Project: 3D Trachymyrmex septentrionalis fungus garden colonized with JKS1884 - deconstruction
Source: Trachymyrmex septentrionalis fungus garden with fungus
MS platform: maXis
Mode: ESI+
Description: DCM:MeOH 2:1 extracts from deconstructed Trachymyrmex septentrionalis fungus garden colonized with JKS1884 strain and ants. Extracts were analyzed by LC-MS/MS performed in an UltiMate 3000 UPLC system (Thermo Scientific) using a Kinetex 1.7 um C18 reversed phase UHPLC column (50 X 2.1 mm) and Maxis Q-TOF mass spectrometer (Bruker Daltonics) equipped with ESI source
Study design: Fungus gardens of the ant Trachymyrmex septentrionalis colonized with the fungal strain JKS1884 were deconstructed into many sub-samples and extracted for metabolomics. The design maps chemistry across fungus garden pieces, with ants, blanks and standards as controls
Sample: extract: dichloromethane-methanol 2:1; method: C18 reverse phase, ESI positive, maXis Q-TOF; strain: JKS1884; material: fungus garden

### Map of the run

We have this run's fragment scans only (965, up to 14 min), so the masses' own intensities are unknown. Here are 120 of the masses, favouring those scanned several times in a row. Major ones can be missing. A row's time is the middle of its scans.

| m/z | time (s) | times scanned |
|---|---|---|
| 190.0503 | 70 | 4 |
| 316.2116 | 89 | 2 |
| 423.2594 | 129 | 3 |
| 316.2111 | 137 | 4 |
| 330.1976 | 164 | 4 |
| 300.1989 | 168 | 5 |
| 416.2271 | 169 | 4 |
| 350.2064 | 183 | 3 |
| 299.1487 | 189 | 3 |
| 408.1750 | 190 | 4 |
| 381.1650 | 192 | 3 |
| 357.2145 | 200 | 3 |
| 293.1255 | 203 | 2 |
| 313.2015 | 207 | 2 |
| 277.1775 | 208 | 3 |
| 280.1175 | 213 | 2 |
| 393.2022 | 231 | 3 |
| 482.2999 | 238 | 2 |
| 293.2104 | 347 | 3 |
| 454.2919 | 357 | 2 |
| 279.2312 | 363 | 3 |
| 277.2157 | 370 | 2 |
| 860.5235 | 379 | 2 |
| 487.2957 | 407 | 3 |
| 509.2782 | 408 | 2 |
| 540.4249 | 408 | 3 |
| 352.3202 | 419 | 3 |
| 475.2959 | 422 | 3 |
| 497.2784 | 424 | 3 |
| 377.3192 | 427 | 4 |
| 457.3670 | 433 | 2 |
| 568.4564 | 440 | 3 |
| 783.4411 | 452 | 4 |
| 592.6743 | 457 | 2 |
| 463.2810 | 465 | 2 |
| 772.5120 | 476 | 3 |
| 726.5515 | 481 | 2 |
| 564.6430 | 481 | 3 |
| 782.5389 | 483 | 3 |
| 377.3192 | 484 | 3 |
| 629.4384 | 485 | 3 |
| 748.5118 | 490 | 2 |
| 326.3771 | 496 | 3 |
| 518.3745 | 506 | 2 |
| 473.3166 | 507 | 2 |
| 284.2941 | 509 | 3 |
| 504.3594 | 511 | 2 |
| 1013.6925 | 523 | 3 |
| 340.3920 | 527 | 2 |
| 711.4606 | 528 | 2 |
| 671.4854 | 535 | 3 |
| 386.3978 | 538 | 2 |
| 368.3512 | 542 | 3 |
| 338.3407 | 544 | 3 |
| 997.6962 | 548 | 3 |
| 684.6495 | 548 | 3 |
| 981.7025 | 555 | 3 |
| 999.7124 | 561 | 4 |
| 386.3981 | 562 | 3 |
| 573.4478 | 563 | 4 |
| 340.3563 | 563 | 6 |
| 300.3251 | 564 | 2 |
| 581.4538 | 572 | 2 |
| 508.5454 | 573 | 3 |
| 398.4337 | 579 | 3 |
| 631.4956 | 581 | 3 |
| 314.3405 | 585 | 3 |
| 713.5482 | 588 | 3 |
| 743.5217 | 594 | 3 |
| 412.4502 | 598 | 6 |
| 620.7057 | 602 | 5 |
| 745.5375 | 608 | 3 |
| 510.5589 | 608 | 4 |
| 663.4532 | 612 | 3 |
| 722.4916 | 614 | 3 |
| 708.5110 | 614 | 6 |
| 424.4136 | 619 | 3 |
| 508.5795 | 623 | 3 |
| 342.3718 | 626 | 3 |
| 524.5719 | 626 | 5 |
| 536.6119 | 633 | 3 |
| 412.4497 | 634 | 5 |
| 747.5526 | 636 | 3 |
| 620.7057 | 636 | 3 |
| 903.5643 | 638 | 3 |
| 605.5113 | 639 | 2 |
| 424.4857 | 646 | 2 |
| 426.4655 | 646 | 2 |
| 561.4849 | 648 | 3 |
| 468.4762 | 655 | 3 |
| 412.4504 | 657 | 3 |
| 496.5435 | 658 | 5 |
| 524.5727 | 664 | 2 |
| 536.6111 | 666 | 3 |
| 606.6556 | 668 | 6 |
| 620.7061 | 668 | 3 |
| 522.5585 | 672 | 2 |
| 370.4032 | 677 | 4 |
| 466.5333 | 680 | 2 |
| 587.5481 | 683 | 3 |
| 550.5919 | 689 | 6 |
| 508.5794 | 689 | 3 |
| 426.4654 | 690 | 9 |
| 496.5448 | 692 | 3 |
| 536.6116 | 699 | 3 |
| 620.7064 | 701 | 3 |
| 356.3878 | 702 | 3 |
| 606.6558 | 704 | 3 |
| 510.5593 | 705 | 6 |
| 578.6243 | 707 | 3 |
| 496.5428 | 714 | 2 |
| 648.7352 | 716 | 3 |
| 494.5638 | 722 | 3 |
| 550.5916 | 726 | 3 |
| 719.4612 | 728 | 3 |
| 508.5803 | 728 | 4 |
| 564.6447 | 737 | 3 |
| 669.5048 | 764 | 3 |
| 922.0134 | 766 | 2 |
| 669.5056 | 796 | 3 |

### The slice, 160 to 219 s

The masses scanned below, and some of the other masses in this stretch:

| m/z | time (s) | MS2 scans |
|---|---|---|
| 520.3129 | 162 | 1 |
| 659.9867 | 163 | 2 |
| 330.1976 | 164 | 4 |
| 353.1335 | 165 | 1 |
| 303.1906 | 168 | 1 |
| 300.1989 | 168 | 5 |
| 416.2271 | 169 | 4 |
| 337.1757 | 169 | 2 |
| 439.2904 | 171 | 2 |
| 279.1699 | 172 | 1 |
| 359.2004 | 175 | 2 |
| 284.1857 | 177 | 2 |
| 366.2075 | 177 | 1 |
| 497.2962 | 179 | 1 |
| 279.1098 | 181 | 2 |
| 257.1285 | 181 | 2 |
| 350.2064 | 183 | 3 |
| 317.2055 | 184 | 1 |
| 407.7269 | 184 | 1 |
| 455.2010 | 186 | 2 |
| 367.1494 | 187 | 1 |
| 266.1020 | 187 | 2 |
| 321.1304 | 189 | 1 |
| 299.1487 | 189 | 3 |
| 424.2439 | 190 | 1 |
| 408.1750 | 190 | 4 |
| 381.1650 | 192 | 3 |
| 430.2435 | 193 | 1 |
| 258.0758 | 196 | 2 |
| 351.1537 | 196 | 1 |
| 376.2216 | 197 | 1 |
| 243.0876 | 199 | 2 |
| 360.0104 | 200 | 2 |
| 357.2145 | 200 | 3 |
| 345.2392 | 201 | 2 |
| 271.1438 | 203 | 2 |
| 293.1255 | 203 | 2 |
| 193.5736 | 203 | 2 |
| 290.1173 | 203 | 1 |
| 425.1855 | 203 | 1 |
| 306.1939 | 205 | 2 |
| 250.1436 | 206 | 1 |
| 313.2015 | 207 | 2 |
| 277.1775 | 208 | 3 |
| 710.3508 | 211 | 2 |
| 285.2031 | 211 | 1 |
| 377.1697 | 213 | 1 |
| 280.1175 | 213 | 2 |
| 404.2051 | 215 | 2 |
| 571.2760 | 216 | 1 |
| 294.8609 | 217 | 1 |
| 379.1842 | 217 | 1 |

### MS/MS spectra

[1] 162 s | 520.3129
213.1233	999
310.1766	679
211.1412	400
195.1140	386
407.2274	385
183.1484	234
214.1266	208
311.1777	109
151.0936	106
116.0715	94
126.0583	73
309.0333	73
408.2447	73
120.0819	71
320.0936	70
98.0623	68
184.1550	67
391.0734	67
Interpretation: C26H42N5O6+; most likely C26H41N5O6 as [M+H]+. No structure assigned. A better scan would help confirm this. Estimated probability 0.89.
Ranked candidates for C26H41N5O6 [M+H]+:
  CCC(C)C(N)C(=O)N1CCCC1C(=O)N1CCCC1C(=O)N1CCCC1C(=O)N1CCCC1C(=O)O (in silico) (0.10)
  CC(C)CC(N)C(=O)N1CCCC1C(=O)N1CCCC1C(=O)N1CCCC1C(=O)N1CCCC1C(=O)O (in silico) (0.07)
  none of these (0.83)
Fragment ions:
  m/z 310.1766 C15H24N3O4+
  m/z 213.1233 C10H17N2O3+
  m/z 211.1412 C6H19N4O4+
  m/z 195.1140 C10H15N2O2+
  m/z 120.0819 C8H10N+
  m/z 116.0715 C5H10NO2+

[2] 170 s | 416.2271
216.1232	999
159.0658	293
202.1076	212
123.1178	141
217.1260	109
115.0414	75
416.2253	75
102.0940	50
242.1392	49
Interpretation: C20H34NO8+; most likely C20H33NO8 as [M+H]+. No structure assigned. Estimated probability 0.98.
Ranked candidates for C20H33NO8 [M+H]+:
  COC(=O)CCC(=O)OCCN1C(C)(C)CC(OC(=O)CCC(=O)O)CC1(C)C (in silico) (0.17)
  none of these (0.83)
Fragment ions:
  m/z 416.2253 precursor
  m/z 242.1392 C12H20NO4+
  m/z 216.1232 C10H18NO4+
  m/z 202.1076 C9H16NO4+
  m/z 159.0658 C7H11O4+
  m/z 123.1178 C9H15+

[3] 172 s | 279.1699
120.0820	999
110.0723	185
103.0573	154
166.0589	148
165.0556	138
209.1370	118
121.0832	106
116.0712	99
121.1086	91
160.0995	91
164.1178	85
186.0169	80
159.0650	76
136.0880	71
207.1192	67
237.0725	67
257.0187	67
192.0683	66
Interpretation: Tentatively H-Phe-Leu-OH, CC(C)CC(NC(=O)C(N)Cc1ccccc1)C(=O)O or a related isomer (C15H22N2O3, [M+H]+). Estimated probability 0.58.
Fragment ions:
  m/z 165.0556 C9H9O3+
  m/z 120.0820 C8H10N+
  m/z 116.0712 C5H10NO2+

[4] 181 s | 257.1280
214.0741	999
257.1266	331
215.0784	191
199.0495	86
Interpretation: Composition C15H17N2O2+; not identified further. Estimated probability 1.00.
Fragment ions:
  m/z 257.1266 precursor
  m/z 214.0741 C12H10N2O2+•
  m/z 199.0495 C11H7N2O2+ (loss of C4H10)

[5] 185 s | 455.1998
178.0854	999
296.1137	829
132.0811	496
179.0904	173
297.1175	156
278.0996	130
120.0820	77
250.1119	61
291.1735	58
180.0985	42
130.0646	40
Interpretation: By mass alone: 132.0811 C9H10N+, 120.0820 C8H10N+.

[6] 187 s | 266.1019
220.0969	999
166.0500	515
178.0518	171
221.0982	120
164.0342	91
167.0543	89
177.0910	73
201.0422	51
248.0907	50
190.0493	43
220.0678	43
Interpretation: C13H16NO5+; most likely C13H15NO5 as [M+H]+. No structure assigned. Estimated probability 0.95. Class: Carboxylic acids and derivatives.
Ranked candidates for C13H15NO5 [M+H]+:
  CC(C)C(C(=O)O)N1Cc2c(O)cc(O)cc2C1=O (in silico) (0.13)
  Meyeroguilline A, O=C(O)CCCCN1Cc2c(O)cc(O)cc2C1=O (0.05)
  CCCC(C(=O)O)N1Cc2c(O)cc(O)cc2C1=O (in silico) (0.04)
  none of these (0.78)
Fragment ions:
  m/z 220.0969 C12H14NO3+ (loss of CH2O2)
  m/z 190.0493 C10H8NO3+ (loss of C3H8O2)
  m/z 177.0910 C11H13O2+ (loss of C2H3NO3)
  m/z 166.0500 C8H8NO3+
  m/z 164.0342 C8H6NO3+

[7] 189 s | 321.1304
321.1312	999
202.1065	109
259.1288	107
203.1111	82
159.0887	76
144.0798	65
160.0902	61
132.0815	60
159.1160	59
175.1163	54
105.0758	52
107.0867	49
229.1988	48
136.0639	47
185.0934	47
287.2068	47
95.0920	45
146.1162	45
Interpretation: Best ion formula, uncertain: C15H22NaO6+. A better scan would help confirm this.

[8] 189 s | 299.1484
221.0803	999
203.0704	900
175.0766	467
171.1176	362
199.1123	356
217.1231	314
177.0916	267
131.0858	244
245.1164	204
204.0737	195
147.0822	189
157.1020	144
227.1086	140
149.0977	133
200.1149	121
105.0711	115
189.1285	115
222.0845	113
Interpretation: Level 2: Hydroheptilidic-acid | C15H22O6 | [M+H]+ | CC(C)C1CCC2(O)COC(=O)C2C1C=C(CO)C(=O)O Stereochemistry is not determined.
Fragment ions:
  m/z 245.1164 C15H17O3+ (loss of 3 H2O)
  m/z 227.1086 C15H15O2+
  m/z 221.0803 C12H13O4+
  m/z 217.1231 C14H17O2+
  m/z 203.0704 C12H11O3+
  m/z 199.1123 C14H15O+
  m/z 189.1285 C13H17O+
  m/z 177.0916 C11H13O2+
  m/z 171.1176 C13H15+
  m/z 157.1020 C12H13+
  m/z 131.0858 C10H11+

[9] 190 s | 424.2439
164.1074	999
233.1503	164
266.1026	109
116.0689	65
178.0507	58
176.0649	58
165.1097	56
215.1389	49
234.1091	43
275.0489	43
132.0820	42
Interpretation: C21H34N3O6+; most likely C21H33N3O6 as [M+H]+. No structure assigned. Estimated probability 0.77.
Fragment ions:
  m/z 266.1026 C13H16NO5+
  m/z 234.1091 C8H16N3O5+
  m/z 233.1503 C10H21N2O4+
  m/z 215.1389 C10H19N2O3+
  m/z 178.0507 C9H8NO3+
  m/z 164.1074 C10H14NO+
  m/z 132.0820 C9H10N+

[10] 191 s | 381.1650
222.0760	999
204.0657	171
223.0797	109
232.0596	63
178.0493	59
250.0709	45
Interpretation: C18H25N2O7+; most likely C18H24N2O7 as [M+H]+. No structure assigned. Estimated probability 0.81.
Fragment ions:
  m/z 250.0709 C12H12NO5+
  m/z 222.0760 C11H12NO4+
  m/z 204.0657 C11H10NO3+
  m/z 178.0493 C9H8NO3+

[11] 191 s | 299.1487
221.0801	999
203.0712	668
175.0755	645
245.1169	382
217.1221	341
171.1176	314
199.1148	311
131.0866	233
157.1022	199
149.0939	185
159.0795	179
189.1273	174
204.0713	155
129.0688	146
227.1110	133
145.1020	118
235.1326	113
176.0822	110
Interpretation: Level 2: Hydroheptilidic-acid | C15H22O6 | [M+H]+ | CC(C)C1CCC2(O)COC(=O)C2C1C=C(CO)C(=O)O.
Fragment ions:
  m/z 245.1169 C15H17O3+ (loss of 3 H2O)
  m/z 235.1326 C14H19O3+ (loss of CH2O2 + H2O)
  m/z 221.0801 C12H13O4+
  m/z 217.1221 C14H17O2+
  m/z 203.0712 C12H11O3+
  m/z 189.1273 C13H17O+
  m/z 171.1176 C13H15+
  m/z 157.1022 C12H13+
  m/z 145.1020 C11H13+
  m/z 131.0866 C10H11+

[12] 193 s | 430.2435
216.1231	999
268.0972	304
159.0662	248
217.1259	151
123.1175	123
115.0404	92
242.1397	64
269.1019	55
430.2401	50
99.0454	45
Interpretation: [M+H]+ of C21H35NO8, probably COC(=O)CCC(=O)OCCN1C(C)(C)CC(OC(=O)CCC(=O)OC)CC1(C)C. Estimated probability 0.76. Class: Carboxylic acids and derivatives.
Ranked candidates for C21H35NO8 [M+H]+:
  COC(=O)CCC(=O)OCCN1C(C)(C)CC(OC(=O)CCC(=O)OC)CC1(C)C (0.76)
  none of these (0.24)
Fragment ions:
  m/z 430.2401 precursor
  m/z 242.1397 C12H20NO4+
  m/z 216.1231 C10H18NO4+
  m/z 159.0662 C7H11O4+ (*CCOC(=O)CCC(=O)OC)
  m/z 123.1175 C9H15+

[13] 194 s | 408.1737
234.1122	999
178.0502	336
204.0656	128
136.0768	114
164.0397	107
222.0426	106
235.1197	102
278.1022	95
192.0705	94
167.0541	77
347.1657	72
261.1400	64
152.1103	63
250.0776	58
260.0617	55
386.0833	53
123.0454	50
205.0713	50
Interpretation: C19H26N3O7+; most likely C19H25N3O7 as [M+H]+. No structure assigned. A better scan would help confirm this. Estimated probability 0.76.
Fragment ions:
  m/z 278.1022 C14H16NO5+
  m/z 261.1400 C18H17N2+
  m/z 235.1197 C13H17NO3+•
  m/z 234.1122 C13H16NO3+
  m/z 204.0656 C11H10NO3+
  m/z 178.0502 C9H8NO3+
  m/z 136.0768 C8H10NO+

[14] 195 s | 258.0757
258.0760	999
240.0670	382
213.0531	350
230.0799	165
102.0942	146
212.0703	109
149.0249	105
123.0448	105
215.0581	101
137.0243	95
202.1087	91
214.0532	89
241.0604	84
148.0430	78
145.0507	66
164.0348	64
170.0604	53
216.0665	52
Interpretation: Best ion formula, uncertain: C14H12NO4+. A better scan would help confirm this.

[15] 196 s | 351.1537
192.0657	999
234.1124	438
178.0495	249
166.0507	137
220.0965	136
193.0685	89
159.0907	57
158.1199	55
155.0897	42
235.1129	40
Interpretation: C17H23N2O6+; most likely C17H22N2O6 as [M+H]+. No structure assigned. Estimated probability 0.74.
Ranked candidates for C17H22N2O6 [M+H]+:
  CC(C)CC(C(=O)NC(C)C(=O)O)N1Cc2c(O)cc(O)cc2C1=O (in silico) (0.15)
  none of these (0.85)
Fragment ions:
  m/z 234.1124 C13H16NO3+
  m/z 220.0965 C12H14NO3+
  m/z 192.0657 C10H10NO3+
  m/z 178.0495 C9H8NO3+
  m/z 166.0507 C8H8NO3+

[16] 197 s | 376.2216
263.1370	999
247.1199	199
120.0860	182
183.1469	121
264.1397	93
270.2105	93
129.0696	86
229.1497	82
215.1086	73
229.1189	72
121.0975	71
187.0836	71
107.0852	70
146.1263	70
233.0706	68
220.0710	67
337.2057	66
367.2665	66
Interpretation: Best ion formula, uncertain: C20H30N3O4+. A better scan would help confirm this.

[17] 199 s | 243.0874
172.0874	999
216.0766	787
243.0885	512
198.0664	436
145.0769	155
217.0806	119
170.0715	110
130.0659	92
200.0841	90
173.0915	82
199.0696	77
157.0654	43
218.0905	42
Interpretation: [M+H]+, C12H10N4O2, Cc1cc2nc3nc(O)nc(O)c3nc2cc1C, lumichrome [level 2] Stereochemistry is not determined.
Fragment ions:
  m/z 243.0885 precursor
  m/z 216.0766 C11H10N3O2+ (loss of HCN)
  m/z 198.0664 C11H8N3O+ (loss of CH3NO)
  m/z 172.0874 C10H10N3+ (loss of C2HNO2)
  m/z 170.0715 C10H8N3+ (loss of C2H3NO2)
  m/z 145.0769 C9H9N2+ (loss of C3H2N2O2)
  m/z 130.0659 C9H8N+

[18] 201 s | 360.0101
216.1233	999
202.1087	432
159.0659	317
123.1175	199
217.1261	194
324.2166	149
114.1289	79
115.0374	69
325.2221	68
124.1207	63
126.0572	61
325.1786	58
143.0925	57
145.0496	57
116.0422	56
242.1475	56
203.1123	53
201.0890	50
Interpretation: By mass alone: 143.0925 C5H11N4O+, 123.1175 C9H15+, 114.1289 C7H16N+.

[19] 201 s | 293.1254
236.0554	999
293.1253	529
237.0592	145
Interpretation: [M+Na]+ of C16H18N2O2, probably Quinolactacin A, CCC(C)C1N=C(O)c2c1n(C)c1ccccc1c2=O. Estimated probability 0.74.
Ranked candidates for C16H18N2O2 [M+Na]+:
  Quinolactacin A, CCC(C)C1N=C(O)c2c1n(C)c1ccccc1c2=O (0.74)
  Quinolactacin E, CC(C)CC1NC(=O)c2c1n(C)c1ccccc1c2=O (0.04)
  none of these (0.22)
Fragment ions:
  m/z 293.1253 precursor
  m/z 236.0554 C12H9N2NaO2+•

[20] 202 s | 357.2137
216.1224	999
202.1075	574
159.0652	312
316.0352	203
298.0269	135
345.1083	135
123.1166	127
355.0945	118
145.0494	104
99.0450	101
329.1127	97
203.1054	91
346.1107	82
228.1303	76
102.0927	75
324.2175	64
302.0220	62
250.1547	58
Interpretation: By mass alone: 123.1166 C9H15+, 99.0450 C5H7O2+.

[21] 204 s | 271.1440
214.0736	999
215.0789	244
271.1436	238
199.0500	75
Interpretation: Elutes with scan 19, and together they fit one molecule, C16H18N2O2, as [M+Na]+ there and [M+H]+ here. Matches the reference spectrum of Quinolactacin A. Formula C16H18N2O2, ion [M+H]+, structure c1ccc2c(=O)c3c(n(C)c2c1)C(C(C)CC)NC3=O. A positional isomer or stereoisomer could give the same spectrum.
Fragment ions:
  m/z 271.1436 precursor
  m/z 214.0736 C12H10N2O2+•
  m/z 199.0500 C11H7N2O2+ (loss of C5H12)

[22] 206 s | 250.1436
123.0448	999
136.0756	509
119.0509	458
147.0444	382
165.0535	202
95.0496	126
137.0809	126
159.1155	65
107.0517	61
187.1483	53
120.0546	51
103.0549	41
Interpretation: Composition C14H20NO3+; not identified further. Estimated probability 0.98.
Fragment ions:
  m/z 147.0444 C9H7O2+
  m/z 136.0756 C8H10NO+
  m/z 123.0448 C7H7O2+
  m/z 103.0549 C8H7+
  m/z 95.0496 C6H7O+

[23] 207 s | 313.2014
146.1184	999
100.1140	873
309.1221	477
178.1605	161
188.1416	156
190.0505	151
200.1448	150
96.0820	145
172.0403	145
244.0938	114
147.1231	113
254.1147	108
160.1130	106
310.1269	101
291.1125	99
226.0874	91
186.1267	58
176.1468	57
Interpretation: By mass alone: 160.1130 C11H14N+, 146.1184 C7H16NO2+.

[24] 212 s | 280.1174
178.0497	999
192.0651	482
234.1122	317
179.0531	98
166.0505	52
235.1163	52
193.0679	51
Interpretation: C14H18NO5+; most likely C14H17NO5 as [M+H]+. No structure assigned. Estimated probability 1.00.
Ranked candidates for C14H17NO5 [M+H]+:
  CC(C)CC(C(=O)O)N1Cc2c(O)cc(O)cc2C1=O (in silico) (0.22)
  none of these (0.78)
Fragment ions:
  m/z 234.1122 C13H16NO3+ (loss of CH2O2)
  m/z 192.0651 C10H10NO3+ (loss of C4H8O2)
  m/z 178.0497 C9H8NO3+
  m/z 166.0505 C8H8NO3+

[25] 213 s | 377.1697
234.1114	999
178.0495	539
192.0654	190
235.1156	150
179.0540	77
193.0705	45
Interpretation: C19H25N2O6+; most likely C19H24N2O6 as [M+H]+. No structure assigned. Estimated probability 0.83.
Ranked candidates for C19H24N2O6 [M+H]+:
  CC(C)CC(C(=O)N1CCCC1C(=O)O)N1Cc2c(O)cc(O)cc2C1=O (in silico) (0.18)
  none of these (0.82)
Fragment ions:
  m/z 192.0654 C10H10NO3+
  m/z 178.0495 C9H8NO3+

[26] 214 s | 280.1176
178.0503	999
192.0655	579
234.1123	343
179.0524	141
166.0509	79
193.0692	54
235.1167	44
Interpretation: C14H18NO5+; most likely C14H17NO5 as [M+H]+. No structure assigned. Estimated probability 1.00.
Ranked candidates for C14H17NO5 [M+H]+:
  CC(C)CC(C(=O)O)N1Cc2c(O)cc(O)cc2C1=O (in silico) (0.22)
  none of these (0.78)
Fragment ions:
  m/z 234.1123 C13H16NO3+ (loss of CH2O2)
  m/z 192.0655 C10H10NO3+ (loss of C4H8O2)
  m/z 178.0503 C9H8NO3+
  m/z 166.0509 C8H8NO3+

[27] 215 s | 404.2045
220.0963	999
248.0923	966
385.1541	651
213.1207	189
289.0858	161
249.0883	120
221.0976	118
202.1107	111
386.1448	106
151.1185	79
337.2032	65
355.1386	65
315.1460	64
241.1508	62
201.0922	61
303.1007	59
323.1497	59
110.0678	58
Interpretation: Best ion formula, uncertain: C22H30NO6+. A better scan would help confirm this. Estimated probability 0.81.
Fragment ions:
  m/z 337.2032 C19H29O5+ (loss of C3HNO)
  m/z 323.1497 C17H23O6+ (loss of C5H7N)
  m/z 248.0923 C13H14NO4+
  m/z 220.0963 C12H14NO3+
  m/z 201.0922 C13H13O2+

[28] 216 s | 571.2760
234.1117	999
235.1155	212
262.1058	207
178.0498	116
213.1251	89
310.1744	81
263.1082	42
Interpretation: Best ion formula, uncertain: C29H39N4O8+. Estimated probability 0.68.
Fragment ions:
  m/z 213.1251 C10H17N2O3+
  m/z 178.0498 C9H8NO3+

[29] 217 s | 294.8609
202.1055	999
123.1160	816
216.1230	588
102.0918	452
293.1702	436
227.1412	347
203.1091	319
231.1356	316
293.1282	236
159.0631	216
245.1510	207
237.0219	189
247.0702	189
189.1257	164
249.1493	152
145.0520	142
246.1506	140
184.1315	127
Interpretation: No annotation.

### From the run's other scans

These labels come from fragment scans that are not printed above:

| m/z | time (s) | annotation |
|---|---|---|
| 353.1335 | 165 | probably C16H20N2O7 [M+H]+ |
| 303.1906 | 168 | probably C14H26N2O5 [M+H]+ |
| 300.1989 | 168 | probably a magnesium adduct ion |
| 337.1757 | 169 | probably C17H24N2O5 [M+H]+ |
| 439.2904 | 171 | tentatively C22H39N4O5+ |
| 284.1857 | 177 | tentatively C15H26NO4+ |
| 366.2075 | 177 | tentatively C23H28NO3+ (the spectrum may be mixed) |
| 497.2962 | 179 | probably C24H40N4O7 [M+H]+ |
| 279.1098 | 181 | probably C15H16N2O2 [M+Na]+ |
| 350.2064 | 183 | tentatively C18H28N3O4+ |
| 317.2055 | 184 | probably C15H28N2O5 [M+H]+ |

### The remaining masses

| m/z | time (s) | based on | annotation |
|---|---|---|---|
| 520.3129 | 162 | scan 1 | probably C26H41N5O6 [M+H]+ |
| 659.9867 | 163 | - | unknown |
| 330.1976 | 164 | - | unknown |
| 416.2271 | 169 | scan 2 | probably C20H33NO8 [M+H]+ |
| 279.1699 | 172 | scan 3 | tentatively H-Phe-Leu-OH or an isomer, C15H22N2O3 [M+H]+ |
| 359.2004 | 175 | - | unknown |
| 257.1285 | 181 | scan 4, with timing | probably [M+H]+ of the molecule that gives 279.1098 (C15H16N2O2) |
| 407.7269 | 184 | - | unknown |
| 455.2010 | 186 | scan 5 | unknown |
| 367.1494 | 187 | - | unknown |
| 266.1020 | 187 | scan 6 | probably C13H15NO5 [M+H]+ |
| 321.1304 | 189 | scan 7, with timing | probably [M+Na]+ of the molecule that gives 299.1487 (putatively Hydroheptilidic-acid) |
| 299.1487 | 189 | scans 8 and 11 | putatively Hydroheptilidic-acid, C15H22O6 [M+H]+ |
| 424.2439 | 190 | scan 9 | probably C21H33N3O6 [M+H]+ |
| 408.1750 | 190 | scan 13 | probably C19H25N3O7 [M+H]+ |
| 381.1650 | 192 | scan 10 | probably C18H24N2O7 [M+H]+ |
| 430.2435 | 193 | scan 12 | likely COC(=O)CCC(=O)OCCN1C(C)(C)CC(OC(=O)CCC(=O)OC)CC1(C)C, C21H35NO8 [M+H]+, usually a lab contaminant |
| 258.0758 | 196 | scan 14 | tentatively C14H12NO4+ |
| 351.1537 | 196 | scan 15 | probably C17H22N2O6 [M+H]+ |
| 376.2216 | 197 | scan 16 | tentatively C20H30N3O4+ |
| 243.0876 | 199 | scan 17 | putatively lumichrome, C12H10N4O2 [M+H]+ |
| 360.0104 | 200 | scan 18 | unknown |
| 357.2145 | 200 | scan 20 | unknown |
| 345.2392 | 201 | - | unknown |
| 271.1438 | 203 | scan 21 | putatively Quinolactacin A, C16H18N2O2 [M+H]+ |
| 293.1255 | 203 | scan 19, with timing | probably [M+Na]+ of the molecule that gives 271.1438 (putatively Quinolactacin A) |
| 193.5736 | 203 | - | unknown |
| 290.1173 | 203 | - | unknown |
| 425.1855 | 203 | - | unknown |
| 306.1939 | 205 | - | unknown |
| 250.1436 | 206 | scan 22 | C14H20NO3+ |
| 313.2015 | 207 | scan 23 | unknown |
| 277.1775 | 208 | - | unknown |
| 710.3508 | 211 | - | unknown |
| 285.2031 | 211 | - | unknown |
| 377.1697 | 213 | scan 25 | probably C19H24N2O6 [M+H]+ |
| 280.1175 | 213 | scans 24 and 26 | probably C14H17NO5 [M+H]+ |
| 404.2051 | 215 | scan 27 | tentatively C22H30NO6+ |
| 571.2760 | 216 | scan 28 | tentatively C29H39N4O8+ |
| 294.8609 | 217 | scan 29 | unknown |
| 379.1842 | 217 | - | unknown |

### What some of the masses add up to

- At 181 s, 2 masses probably come from one molecule, C15H16N2O2: 279.1098 [M+Na]+ and 257.1285 [M+H]+.
- At 189 s, 2 masses probably come from one molecule, putatively Hydroheptilidic-acid (C15H22O6): 299.1487 [M+H]+ and 321.1304 [M+Na]+.
- At 203 s, 2 masses probably come from one molecule, putatively Quinolactacin A (C16H18N2O2): 271.1438 [M+H]+ and 293.1255 [M+Na]+.